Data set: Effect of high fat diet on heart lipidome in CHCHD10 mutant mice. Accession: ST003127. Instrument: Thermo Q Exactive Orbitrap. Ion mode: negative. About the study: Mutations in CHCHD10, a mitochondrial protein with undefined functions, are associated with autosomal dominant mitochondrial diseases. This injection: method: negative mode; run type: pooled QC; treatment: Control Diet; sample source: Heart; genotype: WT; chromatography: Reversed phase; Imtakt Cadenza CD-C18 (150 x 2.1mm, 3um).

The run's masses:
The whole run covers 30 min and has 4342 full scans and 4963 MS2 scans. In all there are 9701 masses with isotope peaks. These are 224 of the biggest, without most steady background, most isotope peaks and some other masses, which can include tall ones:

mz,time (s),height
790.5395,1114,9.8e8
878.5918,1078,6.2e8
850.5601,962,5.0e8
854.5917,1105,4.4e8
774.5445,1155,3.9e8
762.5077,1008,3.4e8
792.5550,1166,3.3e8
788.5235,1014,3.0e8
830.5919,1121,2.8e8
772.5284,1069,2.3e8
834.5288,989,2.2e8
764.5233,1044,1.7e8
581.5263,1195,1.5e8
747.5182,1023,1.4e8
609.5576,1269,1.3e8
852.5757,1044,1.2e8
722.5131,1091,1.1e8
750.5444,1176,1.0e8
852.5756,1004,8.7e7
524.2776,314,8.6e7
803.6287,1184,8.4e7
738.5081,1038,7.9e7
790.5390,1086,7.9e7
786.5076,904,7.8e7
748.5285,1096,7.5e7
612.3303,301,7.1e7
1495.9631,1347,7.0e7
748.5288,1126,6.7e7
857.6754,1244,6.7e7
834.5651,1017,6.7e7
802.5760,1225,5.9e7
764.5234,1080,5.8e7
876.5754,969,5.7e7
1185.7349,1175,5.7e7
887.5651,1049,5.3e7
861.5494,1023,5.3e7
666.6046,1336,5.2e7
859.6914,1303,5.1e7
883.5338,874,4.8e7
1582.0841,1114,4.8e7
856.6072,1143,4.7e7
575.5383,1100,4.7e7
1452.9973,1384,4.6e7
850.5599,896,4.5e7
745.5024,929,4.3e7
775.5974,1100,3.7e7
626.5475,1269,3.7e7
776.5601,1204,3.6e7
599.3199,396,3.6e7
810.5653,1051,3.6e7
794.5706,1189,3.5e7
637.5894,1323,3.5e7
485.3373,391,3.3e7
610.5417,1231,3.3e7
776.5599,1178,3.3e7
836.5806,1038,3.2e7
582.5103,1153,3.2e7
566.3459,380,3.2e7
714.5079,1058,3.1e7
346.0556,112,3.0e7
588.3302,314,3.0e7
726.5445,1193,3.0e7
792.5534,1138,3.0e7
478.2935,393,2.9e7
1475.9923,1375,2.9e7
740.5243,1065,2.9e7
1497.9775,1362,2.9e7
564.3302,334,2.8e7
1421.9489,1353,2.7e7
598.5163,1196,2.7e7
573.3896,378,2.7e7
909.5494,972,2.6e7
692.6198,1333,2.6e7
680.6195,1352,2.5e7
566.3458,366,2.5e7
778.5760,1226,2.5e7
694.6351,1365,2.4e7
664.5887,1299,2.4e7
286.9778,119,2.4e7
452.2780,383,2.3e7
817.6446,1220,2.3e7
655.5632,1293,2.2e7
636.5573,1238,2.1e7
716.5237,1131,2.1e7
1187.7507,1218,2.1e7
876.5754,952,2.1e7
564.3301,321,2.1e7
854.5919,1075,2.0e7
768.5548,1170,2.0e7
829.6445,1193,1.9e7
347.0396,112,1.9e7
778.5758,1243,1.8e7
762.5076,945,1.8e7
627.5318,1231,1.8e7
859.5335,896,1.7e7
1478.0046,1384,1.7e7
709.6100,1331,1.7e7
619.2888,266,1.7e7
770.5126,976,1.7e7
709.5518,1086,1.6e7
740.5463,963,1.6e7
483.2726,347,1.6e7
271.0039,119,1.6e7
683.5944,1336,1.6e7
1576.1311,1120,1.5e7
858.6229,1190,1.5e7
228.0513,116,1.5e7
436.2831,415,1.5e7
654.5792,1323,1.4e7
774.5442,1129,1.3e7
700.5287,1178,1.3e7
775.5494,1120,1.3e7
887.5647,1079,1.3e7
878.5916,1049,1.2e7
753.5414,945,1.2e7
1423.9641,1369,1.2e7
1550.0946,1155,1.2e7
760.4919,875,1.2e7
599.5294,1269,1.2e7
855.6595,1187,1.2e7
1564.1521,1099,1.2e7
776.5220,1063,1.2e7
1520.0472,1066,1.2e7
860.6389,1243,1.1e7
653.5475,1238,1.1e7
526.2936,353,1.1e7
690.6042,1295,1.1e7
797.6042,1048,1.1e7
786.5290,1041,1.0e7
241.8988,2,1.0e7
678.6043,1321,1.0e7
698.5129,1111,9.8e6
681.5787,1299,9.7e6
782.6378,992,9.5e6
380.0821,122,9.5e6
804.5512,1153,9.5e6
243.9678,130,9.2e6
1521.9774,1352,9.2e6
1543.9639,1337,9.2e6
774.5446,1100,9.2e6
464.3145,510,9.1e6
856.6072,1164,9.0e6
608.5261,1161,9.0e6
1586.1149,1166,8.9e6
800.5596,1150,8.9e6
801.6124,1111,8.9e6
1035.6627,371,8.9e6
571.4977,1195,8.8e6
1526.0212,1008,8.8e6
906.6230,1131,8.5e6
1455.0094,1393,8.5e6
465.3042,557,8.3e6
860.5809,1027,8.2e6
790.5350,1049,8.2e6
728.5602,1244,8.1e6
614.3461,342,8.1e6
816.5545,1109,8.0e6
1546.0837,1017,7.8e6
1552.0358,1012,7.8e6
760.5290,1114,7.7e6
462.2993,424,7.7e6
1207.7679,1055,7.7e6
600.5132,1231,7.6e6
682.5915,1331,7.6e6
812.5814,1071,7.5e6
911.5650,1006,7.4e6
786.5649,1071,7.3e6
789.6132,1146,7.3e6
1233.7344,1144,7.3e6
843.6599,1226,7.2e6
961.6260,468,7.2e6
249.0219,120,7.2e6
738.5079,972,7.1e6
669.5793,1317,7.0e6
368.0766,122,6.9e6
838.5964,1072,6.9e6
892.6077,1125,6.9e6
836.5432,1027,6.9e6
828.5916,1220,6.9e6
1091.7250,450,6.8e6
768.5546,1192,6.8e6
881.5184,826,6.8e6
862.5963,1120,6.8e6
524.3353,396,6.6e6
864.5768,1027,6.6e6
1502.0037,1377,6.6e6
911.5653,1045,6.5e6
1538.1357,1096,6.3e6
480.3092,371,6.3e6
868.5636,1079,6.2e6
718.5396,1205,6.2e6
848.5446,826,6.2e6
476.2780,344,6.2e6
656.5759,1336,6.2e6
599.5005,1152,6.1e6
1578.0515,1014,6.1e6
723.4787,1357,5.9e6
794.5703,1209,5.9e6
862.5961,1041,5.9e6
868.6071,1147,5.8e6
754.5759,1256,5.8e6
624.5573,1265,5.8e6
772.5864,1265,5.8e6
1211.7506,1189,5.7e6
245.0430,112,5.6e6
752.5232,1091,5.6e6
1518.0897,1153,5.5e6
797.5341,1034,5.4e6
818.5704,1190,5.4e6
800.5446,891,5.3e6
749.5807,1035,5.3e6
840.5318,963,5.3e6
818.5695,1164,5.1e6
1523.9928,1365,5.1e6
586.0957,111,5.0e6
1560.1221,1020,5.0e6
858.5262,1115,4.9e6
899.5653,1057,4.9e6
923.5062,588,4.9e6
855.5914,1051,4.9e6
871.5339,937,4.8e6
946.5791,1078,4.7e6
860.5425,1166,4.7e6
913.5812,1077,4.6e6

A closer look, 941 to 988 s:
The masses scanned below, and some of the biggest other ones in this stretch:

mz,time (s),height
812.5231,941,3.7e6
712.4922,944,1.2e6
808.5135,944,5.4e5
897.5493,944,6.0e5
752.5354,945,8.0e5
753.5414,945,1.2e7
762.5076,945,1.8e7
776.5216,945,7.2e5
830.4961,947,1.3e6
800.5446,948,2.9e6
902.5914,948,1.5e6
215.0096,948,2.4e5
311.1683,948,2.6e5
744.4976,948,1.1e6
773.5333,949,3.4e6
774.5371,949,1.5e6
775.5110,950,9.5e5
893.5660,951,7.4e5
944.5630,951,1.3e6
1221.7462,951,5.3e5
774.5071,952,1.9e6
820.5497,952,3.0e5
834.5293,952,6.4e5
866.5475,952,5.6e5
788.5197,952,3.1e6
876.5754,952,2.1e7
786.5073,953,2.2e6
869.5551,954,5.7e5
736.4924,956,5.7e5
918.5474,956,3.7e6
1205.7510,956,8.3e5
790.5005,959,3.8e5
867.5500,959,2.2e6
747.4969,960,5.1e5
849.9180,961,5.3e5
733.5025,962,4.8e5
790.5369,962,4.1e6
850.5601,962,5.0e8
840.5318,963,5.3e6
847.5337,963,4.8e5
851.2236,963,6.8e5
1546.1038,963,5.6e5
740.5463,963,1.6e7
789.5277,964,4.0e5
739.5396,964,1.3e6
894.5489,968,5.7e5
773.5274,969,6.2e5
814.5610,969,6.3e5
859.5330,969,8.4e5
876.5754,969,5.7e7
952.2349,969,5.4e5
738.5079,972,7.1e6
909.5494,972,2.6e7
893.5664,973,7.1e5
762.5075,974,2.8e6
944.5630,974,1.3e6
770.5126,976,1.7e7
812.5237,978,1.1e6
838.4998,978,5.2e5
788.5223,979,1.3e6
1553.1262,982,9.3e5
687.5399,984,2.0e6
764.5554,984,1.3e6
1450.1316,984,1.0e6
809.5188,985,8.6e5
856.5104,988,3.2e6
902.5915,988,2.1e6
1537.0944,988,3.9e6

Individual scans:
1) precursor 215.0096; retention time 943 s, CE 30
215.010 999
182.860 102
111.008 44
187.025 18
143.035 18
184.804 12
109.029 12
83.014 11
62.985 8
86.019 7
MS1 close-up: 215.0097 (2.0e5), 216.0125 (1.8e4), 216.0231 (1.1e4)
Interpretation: Ion formula probably C10H3N2O4-.

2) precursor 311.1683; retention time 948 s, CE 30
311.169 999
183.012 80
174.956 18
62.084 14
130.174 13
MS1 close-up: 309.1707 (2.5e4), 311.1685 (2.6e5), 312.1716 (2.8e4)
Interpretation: Ion formula probably C17H27O3S-.
Assigned peaks: 311.169 = C17H27O3S- precursor | 183.012 = C8H7O3S-
Chance of each structure for C17H28O3S [M-H]-: C11-LAS, CCCCCCC(CCCC)c1ccc(S(=O)(=O)O)cc1, p=28% | 4-undecan-3-ylbenzenesulfonic acid, CCCCCCCCC(CC)c1ccc(S(=O)(=O)O)cc1, p=6% | 4-undecylbenzenesulfonic acid, CCCCCCCCCCCc1ccc(S(=O)(=O)O)cc1, p=4% | none of these, p=62%

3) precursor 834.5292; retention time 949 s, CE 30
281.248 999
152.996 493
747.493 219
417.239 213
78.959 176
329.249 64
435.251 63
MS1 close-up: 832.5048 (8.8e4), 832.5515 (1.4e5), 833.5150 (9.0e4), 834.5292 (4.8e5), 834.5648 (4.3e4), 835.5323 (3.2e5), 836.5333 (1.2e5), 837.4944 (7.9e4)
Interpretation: Lipid: PS 18:1_22:5 (C46H78NO10P, [M-H]-).
Assigned peaks: 435.251 = C21H40O7P- | 329.249 = C22H33O2- | 281.248 = C18H33O2- | 152.996 = C3H6O5P- | 78.959 = O3P-

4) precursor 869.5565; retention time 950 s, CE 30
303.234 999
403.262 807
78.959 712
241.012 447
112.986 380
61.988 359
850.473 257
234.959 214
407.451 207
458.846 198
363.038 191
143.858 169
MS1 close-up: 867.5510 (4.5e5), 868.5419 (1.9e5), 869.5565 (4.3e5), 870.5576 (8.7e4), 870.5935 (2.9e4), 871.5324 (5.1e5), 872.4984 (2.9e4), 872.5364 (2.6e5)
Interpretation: The ion is C47H82O12P-.
Assigned peaks: 403.262 = C21H40O5P- | 303.234 = C20H31O2- | 241.012 = C6H10O8P- | 78.959 = O3P-

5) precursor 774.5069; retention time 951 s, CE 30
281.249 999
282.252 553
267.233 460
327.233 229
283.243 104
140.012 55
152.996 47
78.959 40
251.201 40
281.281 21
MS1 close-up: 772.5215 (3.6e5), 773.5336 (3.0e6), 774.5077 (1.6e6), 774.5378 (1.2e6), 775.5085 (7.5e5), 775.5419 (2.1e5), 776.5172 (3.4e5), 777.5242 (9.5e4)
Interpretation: PE 17:1_22:6, C44H74NO8P, [M-H]-; phosphatidylethanolamine by its class-specific fragments.
Assigned peaks: 327.233 = C22H31O2- | 283.243 = C21H31- | 281.249 = C18H33O2- | 267.233 = C17H31O2- | 152.996 = C3H6O5P- | 140.012 = C2H7NO4P- | 78.959 = O3P-

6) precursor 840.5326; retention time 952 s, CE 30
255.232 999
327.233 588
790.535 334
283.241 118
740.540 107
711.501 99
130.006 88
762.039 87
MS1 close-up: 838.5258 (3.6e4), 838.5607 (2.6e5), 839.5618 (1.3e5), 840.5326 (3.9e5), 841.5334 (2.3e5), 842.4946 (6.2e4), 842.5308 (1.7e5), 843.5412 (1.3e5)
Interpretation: Ion formula probably C46H80ClNO8P-.
Assigned peaks: 327.233 = C22H31O2- | 255.232 = C16H31O2-

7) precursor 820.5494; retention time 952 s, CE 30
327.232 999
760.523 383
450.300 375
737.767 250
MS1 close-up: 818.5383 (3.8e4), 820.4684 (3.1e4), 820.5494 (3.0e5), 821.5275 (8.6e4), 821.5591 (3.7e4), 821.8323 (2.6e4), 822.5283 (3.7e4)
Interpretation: Ion formula probably C46H79NO9P-.
Assigned peaks: 450.300 = C29H40NO3- | 327.232 = C22H31O2-

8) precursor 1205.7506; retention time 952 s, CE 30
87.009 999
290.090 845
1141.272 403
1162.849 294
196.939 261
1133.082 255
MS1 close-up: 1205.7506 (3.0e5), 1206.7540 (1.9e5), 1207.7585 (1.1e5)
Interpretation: Likely formula C61H110N2O21 ([M-H]-, ion C61H109N2O21-). This scan alone may not settle the call.
Assigned peaks: 290.090 = C14H14N2O5-• | 87.009 = C3H3O3-
Chance of each structure for C61H110N2O21 [M-H]-: GM3 d20:1/18:1, CCCCCCC=CCCCCCCCCCC(=O)NC(COC1OC(CO)C(OC2OC(CO)C(O)C(OC3(C(=O)O)CC(O)C(NC(C)=O)C(C(O)C(O)CO)O3)C2O)C(O)C1O)C(O)C=CCCCCCCCCCCCCCCC, p=20% | GM3 d18:0/20:2, CCCCCC=CCC=CCCCCCCCCCC(=O)NC(COC1OC(CO)C(OC2OC(CO)C(O)C(OC3(C(=O)O)CC(O)C(NC(C)=O)C(C(O)C(O)CO)O3)C2O)C(O)C1O)C(O)CCCCCCCCCCCCCCC, p=10% | GM3 d18:1/20:1, CCCCCCCCC=CCCCCCCCCCC(=O)NC(COC1OC(CO)C(OC2OC(CO)C(O)C(OC3(C(=O)O)CC(O)C(NC(C)=O)C(C(O)C(O)CO)O3)C2O)C(O)C1O)C(O)C=CCCCCCCCCCCCCC, p=8% | GM3 d20:0/18:2, CCCCCC=CCC=CCCCCCCCC(=O)NC(COC1OC(CO)C(OC2OC(CO)C(O)C(OC3(C(=O)O)CC(O)C(NC(C)=O)C(C(O)C(O)CO)O3)C2O)C(O)C1O)C(O)CCCCCCCCCCCCCCCCC, p=3% | none of these, p=59%

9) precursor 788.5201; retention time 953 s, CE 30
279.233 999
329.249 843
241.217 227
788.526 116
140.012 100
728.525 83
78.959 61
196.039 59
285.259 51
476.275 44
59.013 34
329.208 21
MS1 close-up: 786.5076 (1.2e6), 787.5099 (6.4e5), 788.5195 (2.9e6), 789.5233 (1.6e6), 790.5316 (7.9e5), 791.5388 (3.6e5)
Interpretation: Likely formula C45H76NO8P ([M-H]-, ion C45H75NO8P-). Class: Glycerophospholipids.
Assigned peaks: 788.526 = C45H75NO8P- precursor | 329.249 = C22H33O2- | 285.259 = C21H33- | 279.233 = C18H31O2- | 241.217 = C15H29O2- | 196.039 = C5H11NO5P- | 140.012 = C2H7NO4P- | 78.959 = O3P-

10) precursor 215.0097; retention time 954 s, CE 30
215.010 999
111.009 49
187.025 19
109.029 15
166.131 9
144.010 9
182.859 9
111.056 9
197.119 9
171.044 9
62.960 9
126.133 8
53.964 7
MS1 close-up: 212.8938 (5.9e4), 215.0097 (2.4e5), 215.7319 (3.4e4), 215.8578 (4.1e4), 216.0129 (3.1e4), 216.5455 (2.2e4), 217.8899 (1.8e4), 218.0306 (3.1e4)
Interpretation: Ion formula probably C10H3N2O4-. This scan alone may not settle the call.

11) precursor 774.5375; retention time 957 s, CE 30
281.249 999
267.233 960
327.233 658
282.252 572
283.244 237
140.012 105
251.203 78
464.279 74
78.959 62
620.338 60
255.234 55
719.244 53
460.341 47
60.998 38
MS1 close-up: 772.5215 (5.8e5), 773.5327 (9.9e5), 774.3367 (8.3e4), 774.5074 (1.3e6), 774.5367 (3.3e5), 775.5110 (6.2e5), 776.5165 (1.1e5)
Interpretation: Ion formula probably C42H78O10P-. The spectrum may be mixed.

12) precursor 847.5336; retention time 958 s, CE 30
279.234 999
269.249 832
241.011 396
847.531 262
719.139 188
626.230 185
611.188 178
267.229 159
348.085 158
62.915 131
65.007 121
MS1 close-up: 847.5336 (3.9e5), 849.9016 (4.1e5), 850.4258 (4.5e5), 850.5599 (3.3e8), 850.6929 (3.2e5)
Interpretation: Lipid: PI 17:0_18:2 (C44H81O13P, [M-H]-).
Assigned peaks: 847.531 = C44H80O13P- precursor | 348.085 = C17H16O8-• | 279.234 = C18H31O2- | 269.249 = C17H33O2- | 241.011 = C6H10O8P-

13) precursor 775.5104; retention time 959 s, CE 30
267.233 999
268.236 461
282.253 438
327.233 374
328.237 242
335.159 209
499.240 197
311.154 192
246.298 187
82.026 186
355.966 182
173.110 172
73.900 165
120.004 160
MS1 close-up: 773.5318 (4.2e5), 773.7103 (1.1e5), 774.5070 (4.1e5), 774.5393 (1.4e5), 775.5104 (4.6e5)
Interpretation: Ion formula probably C44H73NO8P-. The selected precursor is its M+1 isotope peak.

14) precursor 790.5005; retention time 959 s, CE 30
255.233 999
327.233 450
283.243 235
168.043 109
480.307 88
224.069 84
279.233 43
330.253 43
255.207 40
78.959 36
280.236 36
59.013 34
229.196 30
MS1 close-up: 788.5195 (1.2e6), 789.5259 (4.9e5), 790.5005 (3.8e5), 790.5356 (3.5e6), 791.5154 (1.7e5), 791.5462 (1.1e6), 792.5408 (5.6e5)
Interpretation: Ion formula probably C44H73NO9P-. The spectrum may be mixed.
Assigned peaks: 327.233 = C22H31O2- | 283.243 = C21H31- | 279.233 = C18H31O2- | 255.233 = C16H31O2- | 224.069 = C7H15NO5P- | 168.043 = C4H11NO4P-

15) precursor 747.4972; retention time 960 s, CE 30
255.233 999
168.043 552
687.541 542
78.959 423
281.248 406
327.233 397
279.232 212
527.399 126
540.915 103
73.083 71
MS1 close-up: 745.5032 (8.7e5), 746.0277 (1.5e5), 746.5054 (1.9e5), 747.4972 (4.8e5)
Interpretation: Likely formula C43H73O8P ([M-H]-, ion C43H72O8P-).
Assigned peaks: 327.233 = C22H31O2- | 281.248 = C18H33O2- | 279.232 = C18H31O2- | 255.233 = C16H31O2- | 168.043 = C8H8O4-• | 78.959 = O3P-
Chance of each structure for C43H73O8P [M-H]-: CCC=CCC=CCC=CCC=CCC=CCC=CCCC(=O)OC(COC(=O)CCCCCCCCCCCCCCC)COP(=O)(O)OCC, p=22% | CCC=CCC=CCC=CCC=CCC=CCCCC(=O)OC(COC(=O)CCCCCCCC=CCCCCCCCC)COP(=O)(O)OCC, p=7% | CCC=CCC=CCC=CCC=CCC=CCC=CCCC(=O)OC(COC(=O)CCCCCCCCCCCCCCCC)COP(=O)(O)OC, p=6% | CCC=CCC=CCC=CCC=CCC=CCC=CCCC(=O)OCC(COP(=O)(O)OCC)OC(=O)CCCCCCCCCCCCCCC (in silico), p=3% | none of these, p=62%

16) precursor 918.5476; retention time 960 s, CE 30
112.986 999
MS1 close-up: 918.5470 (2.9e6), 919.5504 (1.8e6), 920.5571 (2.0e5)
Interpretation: The ion is C48H82NNaO12P-. Another ion of the same compound would help confirm this.
Assigned peaks: 112.986 = C2H2NaO4-

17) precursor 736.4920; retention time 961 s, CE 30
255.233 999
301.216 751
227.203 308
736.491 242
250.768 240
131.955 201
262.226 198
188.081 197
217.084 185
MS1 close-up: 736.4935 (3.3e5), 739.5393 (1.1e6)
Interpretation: Likely formula C41H72NO8P ([M-H]-, ion C41H71NO8P-).
Assigned peaks: 736.491 = C41H71NO8P- precursor | 301.216 = C20H29O2- | 255.233 = C16H31O2- | 227.203 = C14H27O2- | 217.084 = C6H18O6P-

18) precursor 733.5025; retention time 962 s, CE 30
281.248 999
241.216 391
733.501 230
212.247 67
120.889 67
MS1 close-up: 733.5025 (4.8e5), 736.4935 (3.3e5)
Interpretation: Likely formula C39H75O10P ([M-H]-, ion C39H74O10P-).
Assigned peaks: 733.501 = C39H74O10P- precursor | 281.248 = C18H33O2- | 241.216 = C15H29O2-

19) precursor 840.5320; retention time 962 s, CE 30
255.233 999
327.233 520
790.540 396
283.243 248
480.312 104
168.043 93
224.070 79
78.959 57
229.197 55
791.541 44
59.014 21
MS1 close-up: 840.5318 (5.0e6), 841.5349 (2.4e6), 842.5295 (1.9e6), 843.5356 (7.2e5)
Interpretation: Ion formula probably C46H80ClNO8P-.
Assigned peaks: 327.233 = C22H31O2- | 283.243 = C21H31- | 255.233 = C16H31O2- | 229.197 = C17H25-

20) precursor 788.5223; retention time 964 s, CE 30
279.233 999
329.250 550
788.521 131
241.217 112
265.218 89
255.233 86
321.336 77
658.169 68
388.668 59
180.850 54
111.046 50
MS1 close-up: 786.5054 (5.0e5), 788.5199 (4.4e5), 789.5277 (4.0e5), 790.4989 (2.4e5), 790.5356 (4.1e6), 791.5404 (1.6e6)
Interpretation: Likely formula C45H76NO8P ([M-H]-, ion C45H75NO8P-). Class: Glycerophospholipids.
Assigned peaks: 788.521 = C45H75NO8P- precursor | 279.233 = C18H31O2- | 265.218 = C17H29O2- | 255.233 = C16H31O2- | 241.217 = C15H29O2-

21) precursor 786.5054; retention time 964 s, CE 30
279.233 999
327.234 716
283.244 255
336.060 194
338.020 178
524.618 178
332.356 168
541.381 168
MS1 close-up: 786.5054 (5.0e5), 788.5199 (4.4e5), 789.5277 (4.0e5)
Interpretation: Likely formula C45H74NO8P ([M-H]-, ion C45H73NO8P-).
Assigned peaks: 541.381 = C34H54O3P- | 338.020 = C14H11O8P-• | 327.234 = C22H31O2- | 283.244 = C21H31- | 279.233 = C18H31O2-

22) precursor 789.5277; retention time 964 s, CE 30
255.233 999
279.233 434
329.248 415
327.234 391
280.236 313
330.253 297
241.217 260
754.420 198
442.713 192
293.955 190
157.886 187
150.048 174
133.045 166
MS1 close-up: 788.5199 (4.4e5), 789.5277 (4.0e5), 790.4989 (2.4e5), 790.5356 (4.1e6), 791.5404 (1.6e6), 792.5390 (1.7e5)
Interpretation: Probably PE 40:7, C45H76NO8P, as [M-H]-. The selected precursor is its M+1 isotope peak.

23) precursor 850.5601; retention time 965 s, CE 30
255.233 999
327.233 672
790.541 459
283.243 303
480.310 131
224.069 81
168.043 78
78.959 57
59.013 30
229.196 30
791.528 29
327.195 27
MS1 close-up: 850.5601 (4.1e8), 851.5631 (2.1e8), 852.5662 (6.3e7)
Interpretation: This mass peaks at the same time as that of scan 6, and together they fit one molecule, C46H80NO8P, as [M+Cl]- there and [M+HCOO]- here. PC 16:0_22:6, C46H80NO8P, [M+HCOO]-; phosphatidylcholine by its class-specific fragments.
Assigned peaks: 790.541 = C45H77NO8P- | 480.310 = C23H47NO7P- | 327.233 = C22H31O2- | 283.243 = C21H31- | 255.233 = C16H31O2- | 224.069 = C7H15NO5P- | 168.043 = C4H11NO4P- | 78.959 = O3P-

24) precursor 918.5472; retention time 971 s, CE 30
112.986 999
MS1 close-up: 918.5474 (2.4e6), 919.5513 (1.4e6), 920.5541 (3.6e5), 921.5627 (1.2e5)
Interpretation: Ion formula probably C48H82NNaO12P-. Another ion of the same compound would help confirm this.
Assigned peaks: 112.986 = C2H2NaO4-

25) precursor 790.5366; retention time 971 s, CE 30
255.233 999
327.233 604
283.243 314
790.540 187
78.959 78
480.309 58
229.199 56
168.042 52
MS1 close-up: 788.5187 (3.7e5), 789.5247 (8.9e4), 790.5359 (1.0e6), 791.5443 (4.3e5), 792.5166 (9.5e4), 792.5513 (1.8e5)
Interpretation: The ion is C45H77NO8P-.
Assigned peaks: 790.540 = C45H77NO8P- precursor | 480.309 = C23H47NO7P- | 327.233 = C22H31O2- | 283.243 = C21H31- | 255.233 = C16H31O2- | 168.042 = C4H11NO4P- | 78.959 = O3P-

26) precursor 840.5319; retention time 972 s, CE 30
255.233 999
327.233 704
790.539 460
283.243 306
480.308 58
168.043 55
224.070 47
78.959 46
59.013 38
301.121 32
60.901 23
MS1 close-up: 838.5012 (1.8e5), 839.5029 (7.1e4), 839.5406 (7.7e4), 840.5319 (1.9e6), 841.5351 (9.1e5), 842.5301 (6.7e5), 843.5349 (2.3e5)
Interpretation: Comes out with scan 23, and the two masses fit one molecule, C46H80NO8P, as [M+HCOO]- there and [M+Cl]- here. The ion is then C46H80ClNO8P-.
Assigned peaks: 480.308 = C23H47NO7P- | 327.233 = C22H31O2- | 283.243 = C21H31- | 255.233 = C16H31O2-

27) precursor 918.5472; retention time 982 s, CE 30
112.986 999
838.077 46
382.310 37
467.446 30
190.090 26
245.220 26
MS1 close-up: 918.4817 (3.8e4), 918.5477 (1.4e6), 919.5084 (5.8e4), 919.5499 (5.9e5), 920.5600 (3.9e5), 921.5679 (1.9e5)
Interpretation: Ion formula probably C48H82NNaO12P-. Another ion of the same compound would help confirm this.
Assigned peaks: 112.986 = C2H2NaO4-

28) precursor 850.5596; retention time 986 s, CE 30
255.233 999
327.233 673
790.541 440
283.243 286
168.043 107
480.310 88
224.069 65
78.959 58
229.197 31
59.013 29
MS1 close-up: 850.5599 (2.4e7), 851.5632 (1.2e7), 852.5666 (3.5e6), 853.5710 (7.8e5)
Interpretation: This mass peaks at the same time as that of scan 6, and the two masses fit one molecule, C46H80NO8P, as [M+Cl]- there and [M+HCOO]- here. Lipid: PC 16:0_22:6 (C46H80NO8P, [M+HCOO]-).
Assigned peaks: 790.541 = C45H77NO8P- | 480.310 = C23H47NO7P- | 327.233 = C22H31O2- | 283.243 = C21H31- | 255.233 = C16H31O2- | 224.069 = C7H15NO5P- | 168.043 = C4H11NO4P- | 78.959 = O3P-

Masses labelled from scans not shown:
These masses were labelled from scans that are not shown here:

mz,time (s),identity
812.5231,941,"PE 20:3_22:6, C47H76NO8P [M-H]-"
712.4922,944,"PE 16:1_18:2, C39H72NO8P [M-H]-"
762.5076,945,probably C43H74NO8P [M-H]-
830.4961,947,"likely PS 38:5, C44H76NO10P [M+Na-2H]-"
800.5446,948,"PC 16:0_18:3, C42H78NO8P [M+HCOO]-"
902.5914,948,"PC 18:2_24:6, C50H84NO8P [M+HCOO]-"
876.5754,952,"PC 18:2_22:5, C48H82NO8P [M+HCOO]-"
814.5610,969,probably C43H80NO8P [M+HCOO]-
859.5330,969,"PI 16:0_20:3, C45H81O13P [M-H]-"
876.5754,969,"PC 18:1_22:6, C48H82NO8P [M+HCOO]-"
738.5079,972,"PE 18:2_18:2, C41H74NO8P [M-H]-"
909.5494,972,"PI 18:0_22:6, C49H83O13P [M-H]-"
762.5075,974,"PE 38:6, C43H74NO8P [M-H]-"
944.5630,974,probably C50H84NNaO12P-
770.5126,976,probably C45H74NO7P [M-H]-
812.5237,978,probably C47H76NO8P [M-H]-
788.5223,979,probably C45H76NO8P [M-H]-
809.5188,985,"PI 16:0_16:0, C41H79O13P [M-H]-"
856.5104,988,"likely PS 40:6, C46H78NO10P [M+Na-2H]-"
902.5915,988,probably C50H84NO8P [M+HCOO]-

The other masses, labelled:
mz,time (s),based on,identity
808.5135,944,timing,probably [M-H]- of the molecule that gives 830.4961 (likely PS 38:5)
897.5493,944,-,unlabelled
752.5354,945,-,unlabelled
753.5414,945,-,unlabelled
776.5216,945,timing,probably [M+Na-2H]- of the molecule that gives 800.5446 (PC 16:0_18:3)
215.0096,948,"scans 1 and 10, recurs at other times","tentatively C10H3N2O4- (perhaps background, or a peak's tail)"
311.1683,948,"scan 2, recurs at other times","tentatively C17H27O3S- (perhaps background, or a peak's tail)"
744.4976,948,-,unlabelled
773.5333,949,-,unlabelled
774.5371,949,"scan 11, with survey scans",probably an isotope peak of 773.5333
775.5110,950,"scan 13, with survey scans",probably an isotope peak of 774.5071
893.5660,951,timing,probably [M+NO3]- of the molecule that gives 876.5754 (PC 18:2_22:5)
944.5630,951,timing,probably [M+HCOO+HCOONa]- of the molecule that gives 876.5754 (PC 18:2_22:5)
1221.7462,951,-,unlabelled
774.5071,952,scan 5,"PE 17:1_22:6, C44H74NO8P [M-H]-"
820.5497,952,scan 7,tentatively C46H79NO9P-
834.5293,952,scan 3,"PS 18:1_22:5, C46H78NO10P [M-H]-"
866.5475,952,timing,probably [M+Cl]- of the molecule that gives 876.5754 (PC 18:2_22:5)
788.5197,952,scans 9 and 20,probably C45H76NO8P [M-H]-
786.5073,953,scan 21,probably C45H74NO8P [M-H]-
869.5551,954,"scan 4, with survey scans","probably an isotope peak of 867.5500, and not the ion that its scan alone suggests"
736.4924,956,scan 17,probably C41H72NO8P [M-H]-
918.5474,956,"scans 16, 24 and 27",probably C48H82NNaO12P-
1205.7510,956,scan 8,probably C61H110N2O21 [M-H]-
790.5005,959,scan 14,tentatively C44H73NO9P- (the spectrum may be mixed)
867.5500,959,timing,probably [M+NO3]- of the molecule that gives 850.5601 (PC 16:0_22:6)
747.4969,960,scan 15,probably C43H73O8P [M-H]-
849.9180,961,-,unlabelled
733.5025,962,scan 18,probably C39H75O10P [M-H]-
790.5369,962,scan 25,C45H77NO8P-
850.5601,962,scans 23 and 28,"PC 16:0_22:6, C46H80NO8P [M+HCOO]-"
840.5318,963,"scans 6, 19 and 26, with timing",probably [M+Cl]- of the molecule that gives 850.5601 (PC 16:0_22:6)
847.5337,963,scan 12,"PI 17:0_18:2, C44H81O13P [M-H]-"
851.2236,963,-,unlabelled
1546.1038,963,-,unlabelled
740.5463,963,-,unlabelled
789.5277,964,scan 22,perhaps an isotope peak of C45H75NO8P-
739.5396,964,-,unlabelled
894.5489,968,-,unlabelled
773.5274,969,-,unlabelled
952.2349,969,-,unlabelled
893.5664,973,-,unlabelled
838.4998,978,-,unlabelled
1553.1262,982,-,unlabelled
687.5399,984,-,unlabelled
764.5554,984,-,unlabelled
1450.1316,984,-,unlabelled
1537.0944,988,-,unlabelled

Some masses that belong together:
- At 947 s, 2 masses probably come from one molecule, likely PS 38:5 (C44H76NO10P): 830.4961 [M+Na-2H]- and 808.5135 [M-H]-.
- At 948 s, 2 masses probably come from one molecule, PC 16:0_18:3 (C42H78NO8P): 800.5446 [M+HCOO]- and 776.5216 [M+Na-2H]-.
- At 952 s, 4 masses probably come from one molecule, PC 18:2_22:5 (C48H82NO8P): 876.5754 [M+HCOO]-, 866.5475 [M+Cl]-, 893.5660 [M+NO3]- and 944.5630 [M+HCOO+HCOONa]-.
- At 962 s, 3 masses probably come from one molecule, PC 16:0_22:6 (C46H80NO8P): 850.5601 [M+HCOO]-, 840.5318 [M+Cl]- and 867.5500 [M+NO3]-.